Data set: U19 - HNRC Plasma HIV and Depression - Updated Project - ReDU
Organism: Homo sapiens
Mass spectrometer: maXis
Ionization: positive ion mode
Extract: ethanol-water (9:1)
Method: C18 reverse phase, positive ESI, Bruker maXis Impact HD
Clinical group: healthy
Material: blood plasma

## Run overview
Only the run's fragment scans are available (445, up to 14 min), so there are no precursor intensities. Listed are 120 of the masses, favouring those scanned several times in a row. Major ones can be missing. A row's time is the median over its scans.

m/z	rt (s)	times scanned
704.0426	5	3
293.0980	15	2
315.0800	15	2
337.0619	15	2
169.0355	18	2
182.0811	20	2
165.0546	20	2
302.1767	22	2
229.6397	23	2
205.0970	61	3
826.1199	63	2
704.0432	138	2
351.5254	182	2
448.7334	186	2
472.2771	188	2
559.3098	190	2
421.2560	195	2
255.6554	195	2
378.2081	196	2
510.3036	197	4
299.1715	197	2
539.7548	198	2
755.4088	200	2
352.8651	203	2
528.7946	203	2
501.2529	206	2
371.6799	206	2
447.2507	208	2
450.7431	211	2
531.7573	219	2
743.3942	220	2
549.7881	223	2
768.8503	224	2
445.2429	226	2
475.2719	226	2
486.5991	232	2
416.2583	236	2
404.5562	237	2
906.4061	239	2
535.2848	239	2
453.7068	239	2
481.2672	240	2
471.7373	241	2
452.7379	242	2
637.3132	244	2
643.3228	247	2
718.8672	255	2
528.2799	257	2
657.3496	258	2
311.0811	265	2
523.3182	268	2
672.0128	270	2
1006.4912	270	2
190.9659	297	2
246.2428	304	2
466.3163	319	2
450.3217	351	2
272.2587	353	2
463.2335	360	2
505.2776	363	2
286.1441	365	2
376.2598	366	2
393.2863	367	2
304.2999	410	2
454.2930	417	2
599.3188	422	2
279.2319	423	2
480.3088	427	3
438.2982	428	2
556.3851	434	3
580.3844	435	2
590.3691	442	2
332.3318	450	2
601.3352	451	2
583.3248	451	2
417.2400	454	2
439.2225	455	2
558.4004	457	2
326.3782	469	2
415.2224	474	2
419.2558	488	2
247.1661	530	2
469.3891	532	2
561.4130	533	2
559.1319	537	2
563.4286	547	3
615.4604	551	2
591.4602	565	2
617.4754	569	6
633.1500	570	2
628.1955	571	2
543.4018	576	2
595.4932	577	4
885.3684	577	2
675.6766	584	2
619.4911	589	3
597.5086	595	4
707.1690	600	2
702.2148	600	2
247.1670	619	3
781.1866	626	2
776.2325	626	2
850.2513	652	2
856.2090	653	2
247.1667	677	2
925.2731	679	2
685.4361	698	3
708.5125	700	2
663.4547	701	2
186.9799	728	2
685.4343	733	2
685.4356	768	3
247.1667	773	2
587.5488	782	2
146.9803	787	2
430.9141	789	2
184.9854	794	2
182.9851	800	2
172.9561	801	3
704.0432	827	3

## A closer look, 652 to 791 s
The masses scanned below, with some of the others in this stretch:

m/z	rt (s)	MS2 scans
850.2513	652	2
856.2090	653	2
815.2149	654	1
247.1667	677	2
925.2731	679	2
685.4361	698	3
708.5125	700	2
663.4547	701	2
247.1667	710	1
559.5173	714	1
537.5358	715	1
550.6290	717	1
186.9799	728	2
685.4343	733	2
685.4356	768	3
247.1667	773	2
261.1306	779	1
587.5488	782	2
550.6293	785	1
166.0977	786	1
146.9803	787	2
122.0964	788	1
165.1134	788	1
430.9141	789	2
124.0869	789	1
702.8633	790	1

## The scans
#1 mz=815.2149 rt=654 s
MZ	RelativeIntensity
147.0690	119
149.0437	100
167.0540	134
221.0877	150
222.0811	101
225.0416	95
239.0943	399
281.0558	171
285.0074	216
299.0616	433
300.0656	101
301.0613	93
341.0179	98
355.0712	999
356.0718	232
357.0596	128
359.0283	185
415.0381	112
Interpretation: Reads as siloxane background ion. (p = 0.95)

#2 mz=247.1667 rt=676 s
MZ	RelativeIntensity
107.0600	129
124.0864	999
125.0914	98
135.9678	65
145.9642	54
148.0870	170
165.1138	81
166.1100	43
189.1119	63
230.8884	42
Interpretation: Tentative composition C12H19N6+. (p = 0.74).
Annotated peaks:
  107.0600 C6H7N2+
  124.0864 C6H10N3+
  148.0870 C8H10N3+ loss of C4H9N3
  165.1138 C8H13N4+ loss of C4H6N2

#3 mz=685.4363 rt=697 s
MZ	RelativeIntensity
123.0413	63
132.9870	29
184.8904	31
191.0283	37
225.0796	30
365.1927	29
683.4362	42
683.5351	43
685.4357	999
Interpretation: Composition C42H63NaO4P+; not identified further. Another ion of the same compound would help confirm this.

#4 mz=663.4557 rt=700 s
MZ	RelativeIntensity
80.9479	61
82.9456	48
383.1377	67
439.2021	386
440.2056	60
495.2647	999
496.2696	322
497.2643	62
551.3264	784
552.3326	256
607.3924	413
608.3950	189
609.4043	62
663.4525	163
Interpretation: Neutral formula C42H63O4P ([M+H]+); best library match Tris(2,4-di-tert-butylphenyl)phosphate, SMILES CC(C)(C)c1ccc(OP(=O)(Oc2ccc(C(C)(C)C)cc2C(C)(C)C)Oc2ccc(C(C)(C)C)cc2C(C)(C)C)c(C(C)(C)C)c1.
Annotated peaks:
  439.2021 C26H32O4P+
  495.2647 C30H40O4P+
  551.3264 C34H48O4P+
  607.3924 C38H56O4P+ loss of C4H8
  663.4525 C42H64O4P+ precursor

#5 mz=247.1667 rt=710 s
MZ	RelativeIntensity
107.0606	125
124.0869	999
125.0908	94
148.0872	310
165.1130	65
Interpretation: Tentative composition C12H19N6+. (p = 0.74).
Annotated peaks:
  107.0606 C6H7N2+
  124.0869 C6H10N3+
  148.0872 C8H10N3+ loss of C4H9N3
  165.1130 C8H13N4+ loss of C4H6N2

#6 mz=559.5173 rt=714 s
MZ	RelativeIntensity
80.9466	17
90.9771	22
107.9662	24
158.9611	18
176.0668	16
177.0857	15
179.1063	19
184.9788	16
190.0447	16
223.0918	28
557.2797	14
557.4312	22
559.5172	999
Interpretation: Reads as inorganic or metal-containing ion. A better scan would help confirm this. (p = 0.77)

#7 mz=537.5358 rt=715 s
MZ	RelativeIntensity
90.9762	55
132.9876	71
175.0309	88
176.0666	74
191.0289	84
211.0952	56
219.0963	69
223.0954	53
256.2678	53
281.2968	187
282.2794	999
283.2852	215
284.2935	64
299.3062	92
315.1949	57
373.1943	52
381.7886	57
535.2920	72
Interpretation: Tentatively N-[2-(hexadecanoylamino)ethyl]hexadecanamide, CCCCCCCCCCCCCCCC(=O)NCCNC(=O)CCCCCCCCCCCCCCC or a related isomer (C34H68N2O2, [M+H]+). (p = 0.68).
Annotated peaks:
  282.2794 C18H36NO+
  284.2935 C18H38NO+
  299.3062 C18H39N2O+

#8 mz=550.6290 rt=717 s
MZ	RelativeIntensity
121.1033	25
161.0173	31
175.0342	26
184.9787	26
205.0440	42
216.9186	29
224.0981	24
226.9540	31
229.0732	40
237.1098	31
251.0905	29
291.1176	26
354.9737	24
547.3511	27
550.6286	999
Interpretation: Tentative composition C38H80N+.

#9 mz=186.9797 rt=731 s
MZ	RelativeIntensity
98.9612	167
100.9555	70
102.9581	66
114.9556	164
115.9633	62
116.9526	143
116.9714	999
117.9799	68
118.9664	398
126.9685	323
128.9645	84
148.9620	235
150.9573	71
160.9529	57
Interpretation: Reads as inorganic or metal-containing ion. (p = 0.80)

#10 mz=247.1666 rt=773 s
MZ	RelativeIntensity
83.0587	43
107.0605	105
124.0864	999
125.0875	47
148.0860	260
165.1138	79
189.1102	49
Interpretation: Tentative composition C12H19N6+. (p = 0.74).
Annotated peaks:
  107.0605 C6H7N2+
  124.0864 C6H10N3+
  148.0860 C8H10N3+ loss of C4H9N3
  165.1138 C8H13N4+ loss of C4H6N2

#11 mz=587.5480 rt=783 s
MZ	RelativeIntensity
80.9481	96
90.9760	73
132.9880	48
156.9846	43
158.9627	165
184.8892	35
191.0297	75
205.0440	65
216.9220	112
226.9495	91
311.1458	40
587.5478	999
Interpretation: Reads as inorganic or metal-containing ion. (p = 0.80)

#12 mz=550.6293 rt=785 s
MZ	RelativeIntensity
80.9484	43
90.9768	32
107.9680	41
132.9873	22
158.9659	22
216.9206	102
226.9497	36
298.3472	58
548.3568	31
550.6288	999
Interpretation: Reads as inorganic or metal-containing ion. (p = 0.80)

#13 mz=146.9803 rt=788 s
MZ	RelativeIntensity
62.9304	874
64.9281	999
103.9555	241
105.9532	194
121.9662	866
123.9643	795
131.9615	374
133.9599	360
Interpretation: Reads as inorganic or metal-containing ion. (p = 0.80)

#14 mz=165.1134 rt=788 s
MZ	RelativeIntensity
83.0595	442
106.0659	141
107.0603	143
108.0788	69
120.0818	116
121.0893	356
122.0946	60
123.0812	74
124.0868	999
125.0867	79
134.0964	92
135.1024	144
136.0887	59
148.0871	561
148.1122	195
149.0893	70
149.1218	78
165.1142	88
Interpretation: Composition C8H13N4+; not identified further. A better scan would help confirm this. (p = 0.98).
Annotated peaks:
  83.0595 C4H7N2+ loss of C4H6N2
  106.0659 C7H8N+ loss of CH5N3
  107.0603 C6H7N2+ loss of C2H6N2
  124.0868 C6H10N3+ loss of C2H3N
  148.0871 C8H10N3+ loss of NH3
  165.1142 C8H13N4+ precursor

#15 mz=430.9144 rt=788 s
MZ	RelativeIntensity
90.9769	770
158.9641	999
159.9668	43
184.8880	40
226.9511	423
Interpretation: Reads as salt cluster ion. (p = 0.84)

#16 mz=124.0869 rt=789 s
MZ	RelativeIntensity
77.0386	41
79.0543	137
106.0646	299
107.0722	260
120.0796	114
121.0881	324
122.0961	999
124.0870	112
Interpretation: Composition C6H10N3+; not identified further. Possibly formed in the source. Some main peaks are unassigned, so the spectrum may be mixed.

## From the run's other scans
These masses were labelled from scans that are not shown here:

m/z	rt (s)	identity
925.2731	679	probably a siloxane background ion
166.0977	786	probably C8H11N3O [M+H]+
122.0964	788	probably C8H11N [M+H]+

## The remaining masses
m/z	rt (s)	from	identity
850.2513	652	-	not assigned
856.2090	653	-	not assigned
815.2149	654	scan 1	probably a siloxane background ion
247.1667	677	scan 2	tentatively C12H19N6+
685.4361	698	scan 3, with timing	probably [M+Na]+ of the molecule that gives 663.4547 (putatively Tris(2,4-di-tert-butylphenyl)phosphate), usually a lab contaminant
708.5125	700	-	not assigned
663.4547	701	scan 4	putatively Tris(2,4-di-tert-butylphenyl)phosphate, C42H63O4P [M+H]+, usually a lab contaminant
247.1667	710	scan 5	tentatively C12H19N6+
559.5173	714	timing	probably [M+Na]+ of the molecule that gives 537.5358 (tentatively N-[2-(hexadecanoylamino)ethyl]hexadecanamide or an isomer), usually a lab contaminant
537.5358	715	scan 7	tentatively N-[2-(hexadecanoylamino)ethyl]hexadecanamide or an isomer, C34H68N2O2 [M+H]+, usually a lab contaminant
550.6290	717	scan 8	tentatively C38H80N+
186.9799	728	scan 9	probably an inorganic or metal-containing ion
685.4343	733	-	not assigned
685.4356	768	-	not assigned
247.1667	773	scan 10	tentatively C12H19N6+
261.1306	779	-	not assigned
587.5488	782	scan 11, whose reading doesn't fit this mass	not assigned
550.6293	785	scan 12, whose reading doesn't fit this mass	not assigned
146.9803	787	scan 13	probably an inorganic or metal-containing ion
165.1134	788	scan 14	probably C8H13N4+
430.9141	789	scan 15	probably a salt cluster ion
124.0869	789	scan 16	probably C6H10N3+ (the spectrum may be mixed)
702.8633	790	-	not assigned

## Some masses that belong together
- At 701 s, 2 masses probably come from one molecule, putatively Tris(2,4-di-tert-butylphenyl)phosphate (C42H63O4P), usually a lab contaminant: 663.4547 [M+H]+ and 685.4361 [M+Na]+.
- At 715 s, 2 masses probably come from one molecule, tentatively N-[2-(hexadecanoylamino)ethyl]hexadecanamide or an isomer (C34H68N2O2), usually a lab contaminant: 537.5358 [M+H]+ and 559.5173 [M+Na]+.